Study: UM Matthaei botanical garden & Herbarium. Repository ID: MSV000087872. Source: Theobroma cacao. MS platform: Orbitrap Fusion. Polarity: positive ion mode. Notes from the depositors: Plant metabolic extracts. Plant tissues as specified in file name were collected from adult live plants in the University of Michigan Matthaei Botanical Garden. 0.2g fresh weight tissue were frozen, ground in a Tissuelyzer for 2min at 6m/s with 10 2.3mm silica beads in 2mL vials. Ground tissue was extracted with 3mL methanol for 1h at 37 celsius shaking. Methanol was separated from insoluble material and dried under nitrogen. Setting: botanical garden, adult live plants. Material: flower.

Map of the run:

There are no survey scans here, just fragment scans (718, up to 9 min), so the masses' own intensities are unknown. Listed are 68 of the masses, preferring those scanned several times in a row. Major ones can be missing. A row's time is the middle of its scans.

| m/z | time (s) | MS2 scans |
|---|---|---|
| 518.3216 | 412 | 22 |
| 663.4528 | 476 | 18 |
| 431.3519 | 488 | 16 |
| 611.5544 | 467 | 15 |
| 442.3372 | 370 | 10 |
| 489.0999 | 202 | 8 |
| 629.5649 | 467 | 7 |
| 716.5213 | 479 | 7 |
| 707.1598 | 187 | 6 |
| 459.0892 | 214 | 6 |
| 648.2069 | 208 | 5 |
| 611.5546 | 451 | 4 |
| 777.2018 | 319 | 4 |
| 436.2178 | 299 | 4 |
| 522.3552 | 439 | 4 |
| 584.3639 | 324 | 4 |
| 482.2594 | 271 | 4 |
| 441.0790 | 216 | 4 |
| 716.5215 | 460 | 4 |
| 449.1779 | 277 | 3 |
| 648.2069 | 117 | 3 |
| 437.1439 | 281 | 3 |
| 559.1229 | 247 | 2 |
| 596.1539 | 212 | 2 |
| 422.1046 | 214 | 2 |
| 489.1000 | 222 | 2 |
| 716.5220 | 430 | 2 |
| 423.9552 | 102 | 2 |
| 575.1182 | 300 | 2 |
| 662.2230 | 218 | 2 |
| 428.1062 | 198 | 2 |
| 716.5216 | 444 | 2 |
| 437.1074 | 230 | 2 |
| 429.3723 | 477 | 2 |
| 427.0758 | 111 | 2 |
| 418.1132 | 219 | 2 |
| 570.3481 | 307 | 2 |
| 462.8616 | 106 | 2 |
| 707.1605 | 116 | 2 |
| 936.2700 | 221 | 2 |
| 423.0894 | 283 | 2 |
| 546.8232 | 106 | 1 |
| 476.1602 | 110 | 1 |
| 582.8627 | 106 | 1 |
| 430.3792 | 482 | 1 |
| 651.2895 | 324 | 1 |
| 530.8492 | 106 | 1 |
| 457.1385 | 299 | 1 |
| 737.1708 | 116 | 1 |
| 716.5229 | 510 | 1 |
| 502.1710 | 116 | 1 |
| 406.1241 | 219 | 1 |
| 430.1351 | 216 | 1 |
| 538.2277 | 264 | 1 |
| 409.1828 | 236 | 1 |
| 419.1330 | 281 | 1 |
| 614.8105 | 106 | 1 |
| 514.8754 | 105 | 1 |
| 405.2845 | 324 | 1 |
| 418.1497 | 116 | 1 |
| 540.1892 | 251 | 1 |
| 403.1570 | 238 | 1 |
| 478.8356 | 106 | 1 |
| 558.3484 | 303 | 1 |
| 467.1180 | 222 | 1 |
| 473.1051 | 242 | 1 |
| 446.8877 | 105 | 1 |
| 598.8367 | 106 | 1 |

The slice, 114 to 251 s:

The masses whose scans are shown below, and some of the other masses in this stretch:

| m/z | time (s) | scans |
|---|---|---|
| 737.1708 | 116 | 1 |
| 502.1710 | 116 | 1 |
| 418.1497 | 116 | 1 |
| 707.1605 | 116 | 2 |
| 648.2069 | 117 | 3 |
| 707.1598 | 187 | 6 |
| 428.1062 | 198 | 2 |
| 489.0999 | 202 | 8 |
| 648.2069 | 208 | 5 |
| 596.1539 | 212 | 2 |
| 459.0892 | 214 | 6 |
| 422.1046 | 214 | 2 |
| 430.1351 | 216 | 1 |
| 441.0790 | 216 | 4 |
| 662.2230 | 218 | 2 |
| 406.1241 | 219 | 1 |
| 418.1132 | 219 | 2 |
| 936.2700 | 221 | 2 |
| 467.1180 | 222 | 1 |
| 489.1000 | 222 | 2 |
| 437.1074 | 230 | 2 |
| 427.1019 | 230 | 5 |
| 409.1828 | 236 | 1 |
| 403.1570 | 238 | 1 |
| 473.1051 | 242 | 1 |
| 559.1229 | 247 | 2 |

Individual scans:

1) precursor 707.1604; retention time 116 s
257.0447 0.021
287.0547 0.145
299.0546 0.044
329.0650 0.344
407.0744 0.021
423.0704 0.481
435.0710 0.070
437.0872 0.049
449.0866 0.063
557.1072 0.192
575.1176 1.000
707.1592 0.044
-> Ion formula C35H31O16+; adduct and structure open. (p = 0.93).
Annotated peaks: m/z 707.1592 precursor | m/z 575.1176 C30H23O12+ | m/z 557.1072 C30H21O11+ | m/z 449.0866 C24H17O9+ | m/z 437.0872 C23H17O9+ | m/z 435.0710 C23H15O9+ | m/z 423.0704 C22H15O9+ | m/z 329.0650 C17H13O7+ | m/z 299.0546 C16H11O6+ | m/z 287.0547 C15H11O6+

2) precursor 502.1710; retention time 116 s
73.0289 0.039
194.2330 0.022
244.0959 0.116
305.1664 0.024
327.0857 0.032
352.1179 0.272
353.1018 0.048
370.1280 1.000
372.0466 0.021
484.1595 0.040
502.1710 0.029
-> Tentative composition C25H28NO10+. (p = 0.71).
Annotated peaks: m/z 502.1710 precursor | m/z 370.1280 C20H20NO6+ | m/z 353.1018 C20H17O6+ | m/z 352.1179 C20H18NO5+ | m/z 244.0959 C14H14NO3+

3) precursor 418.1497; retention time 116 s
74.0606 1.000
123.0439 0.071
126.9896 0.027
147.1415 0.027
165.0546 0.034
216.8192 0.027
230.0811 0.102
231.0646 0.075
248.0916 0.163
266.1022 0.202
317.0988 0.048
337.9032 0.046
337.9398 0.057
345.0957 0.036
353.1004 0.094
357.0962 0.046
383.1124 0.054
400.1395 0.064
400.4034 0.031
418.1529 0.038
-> Likely formula C21H23NO8 ([M+H]+, ion C21H24NO8+). (p = 0.79).
Annotated peaks: m/z 418.1529 precursor | m/z 400.1395 C21H22NO7+ (loss of H2O) | m/z 383.1124 C21H19O7+ (loss of H2O + NH3) | m/z 357.0962 C19H17O7+ (loss of C2H7NO) | m/z 266.1022 C13H16NO5+ | m/z 248.0916 C13H14NO4+ | m/z 231.0646 C13H11O4+ | m/z 230.0811 C13H12NO3+ | m/z 123.0439 C7H7O2+ | m/z 74.0606 C3H8NO+

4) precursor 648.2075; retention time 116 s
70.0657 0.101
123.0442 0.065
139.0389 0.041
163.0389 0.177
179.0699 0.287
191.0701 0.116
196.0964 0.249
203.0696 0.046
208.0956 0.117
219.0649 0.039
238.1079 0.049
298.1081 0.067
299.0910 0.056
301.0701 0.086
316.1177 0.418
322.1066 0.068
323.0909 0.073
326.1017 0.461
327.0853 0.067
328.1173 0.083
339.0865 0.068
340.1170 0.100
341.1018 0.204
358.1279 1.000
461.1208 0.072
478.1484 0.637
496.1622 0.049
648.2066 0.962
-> Likely formula C34H33NO12 ([M+H]+, ion C34H34NO12+). (p = 0.94).
Annotated peaks: m/z 648.2066 precursor | m/z 496.1622 C26H26NO9+ | m/z 478.1484 C26H24NO8+ | m/z 358.1279 C19H20NO6+ | m/z 341.1018 C19H17O6+ | m/z 340.1170 C19H18NO5+ | m/z 339.0865 C19H15O6+ | m/z 328.1173 C18H18NO5+ | m/z 327.0853 C18H15O6+ | m/z 326.1017 C18H16NO5+ | m/z 323.0909 C19H15O5+ | m/z 322.1066 C19H16NO4+ | m/z 316.1177 C17H18NO5+ | m/z 301.0701 C16H13O6+ | m/z 299.0910 C17H15O5+ | m/z 298.1081 C17H16NO4+ | m/z 238.1079 C12H16NO4+ | m/z 203.0696 C12H11O3+ | m/z 196.0964 C10H14NO3+ | m/z 191.0701 C11H11O3+ | m/z 179.0699 C10H11O3+ | m/z 163.0389 C9H7O3+ | m/z 139.0389 C7H7O3+ | m/z 123.0442 C7H7O2+ | m/z 70.0657 C4H8N+

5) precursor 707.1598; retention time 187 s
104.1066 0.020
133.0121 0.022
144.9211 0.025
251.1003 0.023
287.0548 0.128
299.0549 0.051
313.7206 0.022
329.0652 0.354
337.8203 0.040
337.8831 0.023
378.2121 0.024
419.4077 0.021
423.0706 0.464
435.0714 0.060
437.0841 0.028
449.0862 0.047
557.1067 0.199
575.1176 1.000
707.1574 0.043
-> Ion formula C35H31O16+; adduct and structure open. (p = 0.93).
Annotated peaks: m/z 707.1574 precursor | m/z 575.1176 C30H23O12+ | m/z 557.1067 C30H21O11+ | m/z 449.0862 C24H17O9+ | m/z 435.0714 C23H15O9+ | m/z 423.0706 C22H15O9+ | m/z 329.0652 C17H13O7+ | m/z 299.0549 C16H11O6+ | m/z 287.0548 C15H11O6+

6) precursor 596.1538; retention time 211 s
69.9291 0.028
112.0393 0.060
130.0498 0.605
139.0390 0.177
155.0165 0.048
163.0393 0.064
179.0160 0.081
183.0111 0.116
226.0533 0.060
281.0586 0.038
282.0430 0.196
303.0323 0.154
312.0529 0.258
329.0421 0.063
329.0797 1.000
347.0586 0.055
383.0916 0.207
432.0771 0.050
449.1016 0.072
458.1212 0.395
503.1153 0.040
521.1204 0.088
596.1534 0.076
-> Likely formula C25H29N3O12S ([M+H]+, ion C25H30N3O12S+). (p = 0.96).
Candidates for C25H29N3O12S [M+H]+, with the chance of each: NC(CCC(=O)NC(CSc1cc(C2Oc3cc(O)cc(O)c3CC2O)cc(O)c1O)C(=O)NCC(=O)O)C(=O)O (in silico), p=0.08 | NC(CCC(=O)NC(CSc1c(C2Oc3cc(O)cc(O)c3CC2O)ccc(O)c1O)C(=O)NCC(=O)O)C(=O)O (in silico), p=0.07 | none of these, p=0.85
Annotated peaks: m/z 596.1534 precursor | m/z 521.1204 C23H25N2O10S+ (loss of C2H5NO2) | m/z 449.1016 C20H21N2O8S+ | m/z 347.0586 C17H15O6S+ | m/z 329.0797 C13H17N2O6S+ | m/z 329.0421 C15H9N2O7+ | m/z 312.0529 C13H14NO6S+ | m/z 226.0533 C10H12NO3S+ | m/z 183.0111 C8H7O3S+ | m/z 179.0160 C9H7O2S+ | m/z 163.0393 C9H7O3+ | m/z 155.0165 C7H7O2S+ | m/z 139.0390 C7H7O3+ | m/z 130.0498 C5H8NO3+ | m/z 112.0393 C5H6NO2+

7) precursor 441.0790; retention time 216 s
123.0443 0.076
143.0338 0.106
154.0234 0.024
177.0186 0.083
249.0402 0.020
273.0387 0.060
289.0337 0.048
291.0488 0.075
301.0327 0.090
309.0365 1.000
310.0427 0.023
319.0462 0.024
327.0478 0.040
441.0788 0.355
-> Likely formula C20H18O10 ([M+Na]+, ion C20H18NaO10+). (p = 0.93).
Annotated peaks: m/z 441.0788 precursor | m/z 327.0478 C15H12NaO7+ | m/z 309.0365 C15H10NaO6+ | m/z 301.0327 C13H10NaO7+ | m/z 289.0337 C14H9O7+ | m/z 177.0186 C9H5O4+ | m/z 143.0338 C6H7O4+ | m/z 123.0443 C7H7O2+

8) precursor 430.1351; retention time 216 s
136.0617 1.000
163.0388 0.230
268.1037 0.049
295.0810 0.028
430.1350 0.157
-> Likely formula C19H19N5O7 ([M+H]+, ion C19H20N5O7+). (p = 1.00). Likely class: Purine nucleosides.
Candidates for C19H19N5O7 [M+H]+, with the chance of each: Nc1ncnc2c1ncn2C1OC(COC(=O)C=Cc2ccc(O)c(O)c2)C(O)C1O (in silico), p=0.23 | none of these, p=0.77
Annotated peaks: m/z 430.1350 precursor | m/z 268.1037 C10H14N5O4+ | m/z 163.0388 C9H7O3+ | m/z 136.0617 C5H6N5+

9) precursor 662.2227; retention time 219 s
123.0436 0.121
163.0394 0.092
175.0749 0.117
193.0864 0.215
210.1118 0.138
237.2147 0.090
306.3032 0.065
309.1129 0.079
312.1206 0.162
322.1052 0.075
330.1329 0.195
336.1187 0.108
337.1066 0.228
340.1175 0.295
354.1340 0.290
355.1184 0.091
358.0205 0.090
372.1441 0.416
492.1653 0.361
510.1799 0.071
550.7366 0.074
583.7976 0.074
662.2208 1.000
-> Likely formula C35H35NO12 ([M+H]+, ion C35H36NO12+). (p = 0.91).
Annotated peaks: m/z 662.2208 precursor | m/z 492.1653 C27H26NO8+ | m/z 372.1441 C20H22NO6+ | m/z 355.1184 C20H19O6+ | m/z 354.1340 C20H20NO5+ | m/z 340.1175 C19H18NO5+ | m/z 337.1066 C20H17O5+ | m/z 330.1329 C18H20NO5+ | m/z 322.1052 C16H18O7+• | m/z 312.1206 C15H20O7+• | m/z 309.1129 C19H17O4+ | m/z 210.1118 C11H16NO3+ | m/z 193.0864 C11H13O3+ | m/z 175.0749 C11H11O2+ | m/z 163.0394 C9H7O3+ | m/z 123.0436 C7H7O2+

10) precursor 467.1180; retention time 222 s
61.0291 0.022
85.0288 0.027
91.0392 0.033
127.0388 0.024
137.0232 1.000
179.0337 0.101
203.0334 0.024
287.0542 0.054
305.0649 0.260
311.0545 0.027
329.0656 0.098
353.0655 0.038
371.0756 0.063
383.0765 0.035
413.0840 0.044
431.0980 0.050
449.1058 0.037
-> Likely formula C21H22O12 ([M+H]+, ion C21H23O12+). (p = 0.94).
Annotated peaks: m/z 431.0980 C21H19O10+ (loss of 2 H2O) | m/z 371.0756 C19H15O8+ | m/z 329.0656 C17H13O7+ | m/z 305.0649 C15H13O7+ | m/z 287.0542 C15H11O6+ | m/z 179.0337 C9H7O4+ | m/z 137.0232 C7H5O3+

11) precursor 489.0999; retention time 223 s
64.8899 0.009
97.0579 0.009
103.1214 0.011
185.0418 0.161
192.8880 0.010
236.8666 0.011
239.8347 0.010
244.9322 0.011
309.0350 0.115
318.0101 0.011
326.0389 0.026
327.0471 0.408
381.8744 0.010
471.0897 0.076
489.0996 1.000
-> Appears at about the same time as scan 10, and together they fit one molecule, C21H22O12, as [M+H]+ there and [M+Na]+ here. So this ion is probably C21H22NaO12+.
Annotated peaks: m/z 489.0996 precursor | m/z 471.0897 C21H20NaO11+ (loss of H2O) | m/z 327.0471 C15H12NaO7+ | m/z 185.0418 C6H10NaO5+

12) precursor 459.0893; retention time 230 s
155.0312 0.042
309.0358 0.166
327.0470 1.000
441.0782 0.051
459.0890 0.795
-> Likely formula C20H20O11 ([M+Na]+, ion C20H20NaO11+). (p = 0.94).
Annotated peaks: m/z 459.0890 precursor | m/z 441.0782 C20H18NaO10+ (loss of H2O) | m/z 327.0470 C15H12NaO7+ | m/z 309.0358 C15H10NaO6+ | m/z 155.0312 C5H8NaO4+

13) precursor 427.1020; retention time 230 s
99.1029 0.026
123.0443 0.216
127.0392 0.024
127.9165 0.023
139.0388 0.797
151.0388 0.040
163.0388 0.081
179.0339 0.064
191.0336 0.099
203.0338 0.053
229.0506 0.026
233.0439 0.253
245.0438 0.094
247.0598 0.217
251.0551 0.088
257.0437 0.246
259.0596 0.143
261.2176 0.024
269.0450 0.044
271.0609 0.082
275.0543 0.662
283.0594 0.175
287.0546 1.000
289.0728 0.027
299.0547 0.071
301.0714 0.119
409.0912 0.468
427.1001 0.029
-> Likely formula C22H18O9 ([M+H]+, ion C22H19O9+). (p = 0.96).
Annotated peaks: m/z 427.1001 precursor | m/z 409.0912 C22H17O8+ (loss of H2O) | m/z 301.0714 C16H13O6+ | m/z 299.0547 C16H11O6+ | m/z 287.0546 C15H11O6+ | m/z 283.0594 C16H11O5+ | m/z 275.0543 C14H11O6+ | m/z 271.0609 C15H11O5+ | m/z 269.0450 C15H9O5+ | m/z 259.0596 C14H11O5+ | m/z 257.0437 C14H9O5+ | m/z 251.0551 C12H11O6+ | m/z 247.0598 C13H11O5+ | m/z 245.0438 C13H9O5+ | m/z 233.0439 C12H9O5+ | m/z 203.0338 C11H7O4+ | m/z 191.0336 C10H7O4+ | m/z 179.0339 C9H7O4+ | m/z 163.0388 C9H7O3+ | m/z 151.0388 C8H7O3+ | m/z 139.0388 C7H7O3+ | m/z 123.0443 C7H7O2+

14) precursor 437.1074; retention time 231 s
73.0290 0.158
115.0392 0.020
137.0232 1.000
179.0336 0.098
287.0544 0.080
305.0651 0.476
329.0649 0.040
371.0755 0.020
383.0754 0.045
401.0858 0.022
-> Likely formula C20H20O11 ([M+H]+, ion C20H21O11+). (p = 0.98).
Candidates for C20H20O11 [M+H]+, with the chance of each: Oc1cc(O)c2c(c1)OC(c1cc(O)c(O)c(O)c1)C(OC1OCC(O)C(O)C1O)=C2, p=0.06 | O=C1c2ccc(O)cc2OC(c2cc(O)c(O)c(O)c2)C1OC1OCC(O)C(O)C1O (in silico), p=0.06 | none of these, p=0.88
Annotated peaks: m/z 383.0754 C20H15O8+ (loss of 3 H2O) | m/z 329.0649 C17H13O7+ | m/z 305.0651 C15H13O7+ | m/z 287.0544 C15H11O6+ | m/z 179.0336 C9H7O4+ | m/z 137.0232 C7H5O3+ | m/z 73.0290 C3H5O2+

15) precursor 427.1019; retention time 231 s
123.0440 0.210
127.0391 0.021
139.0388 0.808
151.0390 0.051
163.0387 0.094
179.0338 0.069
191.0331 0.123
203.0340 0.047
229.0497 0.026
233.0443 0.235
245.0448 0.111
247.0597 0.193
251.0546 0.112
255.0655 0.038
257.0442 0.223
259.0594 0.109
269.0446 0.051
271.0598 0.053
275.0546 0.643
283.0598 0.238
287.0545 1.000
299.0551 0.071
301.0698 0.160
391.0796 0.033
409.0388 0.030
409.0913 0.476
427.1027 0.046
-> Likely formula C22H18O9 ([M+H]+, ion C22H19O9+). (p = 0.96).
Annotated peaks: m/z 427.1027 precursor | m/z 409.0913 C22H17O8+ (loss of H2O) | m/z 301.0698 C16H13O6+ | m/z 299.0551 C16H11O6+ | m/z 287.0545 C15H11O6+ | m/z 283.0598 C16H11O5+ | m/z 275.0546 C14H11O6+ | m/z 271.0598 C15H11O5+ | m/z 269.0446 C15H9O5+ | m/z 259.0594 C14H11O5+ | m/z 257.0442 C14H9O5+ | m/z 251.0546 C12H11O6+ | m/z 247.0597 C13H11O5+ | m/z 245.0448 C13H9O5+ | m/z 233.0443 C12H9O5+ | m/z 203.0340 C11H7O4+ | m/z 191.0331 C10H7O4+ | m/z 179.0338 C9H7O4+ | m/z 163.0387 C9H7O3+ | m/z 151.0390 C8H7O3+ | m/z 139.0388 C7H7O3+ | m/z 123.0440 C7H7O2+

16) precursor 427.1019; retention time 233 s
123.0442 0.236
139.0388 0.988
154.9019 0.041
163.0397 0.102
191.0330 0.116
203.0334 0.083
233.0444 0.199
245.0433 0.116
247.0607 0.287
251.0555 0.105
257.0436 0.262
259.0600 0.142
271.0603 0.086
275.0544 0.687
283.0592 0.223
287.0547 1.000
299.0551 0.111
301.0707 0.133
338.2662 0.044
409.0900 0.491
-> Likely formula C22H18O9 ([M+H]+, ion C22H19O9+). (p = 0.96).
Annotated peaks: m/z 301.0707 C16H13O6+ | m/z 299.0551 C16H11O6+ | m/z 287.0547 C15H11O6+ | m/z 283.0592 C16H11O5+ | m/z 275.0544 C14H11O6+ | m/z 271.0603 C15H11O5+ | m/z 259.0600 C14H11O5+ | m/z 257.0436 C14H9O5+ | m/z 251.0555 C12H11O6+ | m/z 247.0607 C13H11O5+ | m/z 233.0444 C12H9O5+ | m/z 203.0334 C11H7O4+ | m/z 163.0397 C9H7O3+ | m/z 139.0388 C7H7O3+ | m/z 123.0442 C7H7O2+

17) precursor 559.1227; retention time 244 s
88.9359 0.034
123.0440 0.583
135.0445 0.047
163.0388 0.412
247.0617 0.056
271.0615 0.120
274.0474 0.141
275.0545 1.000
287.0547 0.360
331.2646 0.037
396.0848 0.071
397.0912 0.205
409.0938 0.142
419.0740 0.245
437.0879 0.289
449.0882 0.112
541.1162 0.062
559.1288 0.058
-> Ion formula C30H23O11+; adduct and structure open. (p = 0.96).
Candidates for C30H22O11 [M+H]+, with the chance of each: OC1=Cc2c(O)cc3c(c2OC1c1ccc(O)c(O)c1)C1(CO3)c2c(O)cc(O)cc2OC1c1ccc(O)c(O)c1, p=0.08 | O=C1Cc2c(O)cc3c(c2OC1c1ccc(O)c(O)c1)C1c2c(O)cc(O)cc2OC(c2ccc(O)cc2)(O3)C1O (in silico), p=0.04 | none of these, p=0.88
Annotated peaks: m/z 559.1288 precursor | m/z 541.1162 C30H21O10+ (loss of H2O) | m/z 449.0882 C24H17O9+ | m/z 437.0879 C23H17O9+ | m/z 409.0938 C22H17O8+ | m/z 397.0912 C21H17O8+ | m/z 287.0547 C15H11O6+ | m/z 275.0545 C14H11O6+ | m/z 274.0474 C14H10O6+• | m/z 271.0615 C15H11O5+ | m/z 163.0388 C9H7O3+ | m/z 135.0445 C8H7O2+ | m/z 123.0440 C7H7O2+

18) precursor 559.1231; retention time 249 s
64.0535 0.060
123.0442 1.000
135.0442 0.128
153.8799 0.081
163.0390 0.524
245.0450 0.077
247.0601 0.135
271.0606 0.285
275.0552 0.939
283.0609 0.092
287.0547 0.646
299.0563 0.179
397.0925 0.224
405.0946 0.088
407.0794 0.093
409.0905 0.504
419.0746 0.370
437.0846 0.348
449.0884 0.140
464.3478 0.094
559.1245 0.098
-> Ion formula C30H23O11+; adduct and structure open. (p = 0.96).
Candidates for C30H22O11 [M+H]+, with the chance of each: OC1=Cc2c(O)cc3c(c2OC1c1ccc(O)c(O)c1)C1(CO3)c2c(O)cc(O)cc2OC1c1ccc(O)c(O)c1, p=0.08 | O=C1Cc2c(O)cc3c(c2OC1c1ccc(O)c(O)c1)C1c2c(O)cc(O)cc2OC(c2ccc(O)cc2)(O3)C1O (in silico), p=0.04 | none of these, p=0.88
Annotated peaks: m/z 559.1245 precursor | m/z 449.0884 C24H17O9+ | m/z 419.0746 C23H15O8+ | m/z 409.0905 C22H17O8+ | m/z 397.0925 C21H17O8+ | m/z 299.0563 C16H11O6+ | m/z 287.0547 C15H11O6+ | m/z 283.0609 C16H11O5+ | m/z 275.0552 C14H11O6+ | m/z 271.0606 C15H11O5+ | m/z 247.0601 C13H11O5+ | m/z 245.0450 C13H9O5+ | m/z 163.0390 C9H7O3+ | m/z 135.0442 C8H7O2+ | m/z 123.0442 C7H7O2+

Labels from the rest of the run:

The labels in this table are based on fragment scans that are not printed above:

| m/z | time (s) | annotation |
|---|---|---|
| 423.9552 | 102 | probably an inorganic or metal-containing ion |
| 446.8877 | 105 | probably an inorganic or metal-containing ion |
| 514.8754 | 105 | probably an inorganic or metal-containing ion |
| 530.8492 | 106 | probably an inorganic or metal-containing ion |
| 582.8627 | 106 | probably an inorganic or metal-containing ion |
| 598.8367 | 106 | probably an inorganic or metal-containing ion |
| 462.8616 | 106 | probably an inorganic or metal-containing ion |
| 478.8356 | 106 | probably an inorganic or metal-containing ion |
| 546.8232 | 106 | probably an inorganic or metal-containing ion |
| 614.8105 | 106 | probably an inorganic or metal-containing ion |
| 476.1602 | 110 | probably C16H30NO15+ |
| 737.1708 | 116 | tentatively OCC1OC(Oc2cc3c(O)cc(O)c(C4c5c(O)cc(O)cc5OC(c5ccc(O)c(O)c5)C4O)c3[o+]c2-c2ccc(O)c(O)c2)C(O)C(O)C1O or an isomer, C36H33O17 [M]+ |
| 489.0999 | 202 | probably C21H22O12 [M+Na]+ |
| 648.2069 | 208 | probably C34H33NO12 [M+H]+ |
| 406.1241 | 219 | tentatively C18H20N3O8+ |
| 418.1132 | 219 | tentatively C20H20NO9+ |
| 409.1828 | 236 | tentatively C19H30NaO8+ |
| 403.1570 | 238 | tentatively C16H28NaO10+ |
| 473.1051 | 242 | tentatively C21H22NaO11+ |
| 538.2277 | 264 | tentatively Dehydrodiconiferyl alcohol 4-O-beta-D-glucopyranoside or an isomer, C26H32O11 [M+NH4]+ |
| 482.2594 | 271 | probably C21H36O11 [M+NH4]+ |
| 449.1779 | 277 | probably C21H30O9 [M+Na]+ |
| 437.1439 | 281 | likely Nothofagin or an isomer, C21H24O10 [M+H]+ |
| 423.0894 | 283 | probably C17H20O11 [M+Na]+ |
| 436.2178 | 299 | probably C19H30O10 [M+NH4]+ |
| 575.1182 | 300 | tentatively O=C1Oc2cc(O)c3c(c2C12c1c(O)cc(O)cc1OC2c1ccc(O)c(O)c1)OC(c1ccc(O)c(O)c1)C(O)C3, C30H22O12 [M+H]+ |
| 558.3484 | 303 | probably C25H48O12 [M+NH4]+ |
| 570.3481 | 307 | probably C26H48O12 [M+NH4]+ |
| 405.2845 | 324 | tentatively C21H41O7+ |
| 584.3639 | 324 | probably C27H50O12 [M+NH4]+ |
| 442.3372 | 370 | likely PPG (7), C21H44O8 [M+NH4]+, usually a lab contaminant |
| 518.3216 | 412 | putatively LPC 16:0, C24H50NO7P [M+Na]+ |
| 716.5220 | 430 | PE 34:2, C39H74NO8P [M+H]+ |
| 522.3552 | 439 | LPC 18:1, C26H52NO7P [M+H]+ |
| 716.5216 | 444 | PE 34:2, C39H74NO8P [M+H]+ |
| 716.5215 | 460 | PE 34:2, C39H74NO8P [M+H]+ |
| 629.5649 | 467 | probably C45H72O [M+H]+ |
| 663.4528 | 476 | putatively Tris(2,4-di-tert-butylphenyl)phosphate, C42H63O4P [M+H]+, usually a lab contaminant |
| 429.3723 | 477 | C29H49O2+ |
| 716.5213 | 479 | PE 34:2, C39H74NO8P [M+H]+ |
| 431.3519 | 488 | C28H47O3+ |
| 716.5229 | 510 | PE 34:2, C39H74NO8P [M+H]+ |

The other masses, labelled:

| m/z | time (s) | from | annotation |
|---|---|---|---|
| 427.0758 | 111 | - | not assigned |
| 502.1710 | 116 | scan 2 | tentatively C25H28NO10+ |
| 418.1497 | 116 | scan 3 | probably C21H23NO8 [M+H]+ |
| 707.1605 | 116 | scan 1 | C35H31O16+ |
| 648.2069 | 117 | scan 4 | probably C34H33NO12 [M+H]+ |
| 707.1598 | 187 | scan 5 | C35H31O16+ |
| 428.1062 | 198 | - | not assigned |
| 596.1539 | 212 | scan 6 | probably C25H29N3O12S [M+H]+ |
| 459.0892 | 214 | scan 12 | probably C20H20O11 [M+Na]+ |
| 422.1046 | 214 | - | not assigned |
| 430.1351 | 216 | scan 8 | probably C19H19N5O7 [M+H]+ |
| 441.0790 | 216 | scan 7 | probably C20H18O10 [M+Na]+ |
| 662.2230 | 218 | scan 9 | probably C35H35NO12 [M+H]+ |
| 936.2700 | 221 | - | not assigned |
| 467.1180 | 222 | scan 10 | probably C21H22O12 [M+H]+ |
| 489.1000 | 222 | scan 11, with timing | probably [M+Na]+ of the molecule that gives 467.1180 (C21H22O12) |
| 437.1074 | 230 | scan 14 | probably C20H20O11 [M+H]+ |
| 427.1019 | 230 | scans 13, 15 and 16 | probably C22H18O9 [M+H]+ |
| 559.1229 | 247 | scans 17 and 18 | C30H23O11+ |
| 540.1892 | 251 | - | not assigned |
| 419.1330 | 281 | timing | probably [M+H-H2O]+ of the molecule that gives 437.1439 (likely Nothofagin or an isomer) |
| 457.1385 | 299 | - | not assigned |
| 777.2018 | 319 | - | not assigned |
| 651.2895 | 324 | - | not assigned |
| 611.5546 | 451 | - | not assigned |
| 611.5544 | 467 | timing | probably [M+H-H2O]+ of the molecule that gives 629.5649 (C45H72O) |
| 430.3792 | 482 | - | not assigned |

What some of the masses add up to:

- At 222 s, 2 masses probably come from one molecule, C21H22O12: 467.1180 [M+H]+ and 489.1000 [M+Na]+.
- At 281 s, 2 masses probably come from one molecule, likely Nothofagin or an isomer (C21H24O10): 437.1439 [M+H]+ and 419.1330 [M+H-H2O]+.
- At 467 s, 2 masses probably come from one molecule, C45H72O: 629.5649 [M+H]+ and 611.5544 [M+H-H2O]+.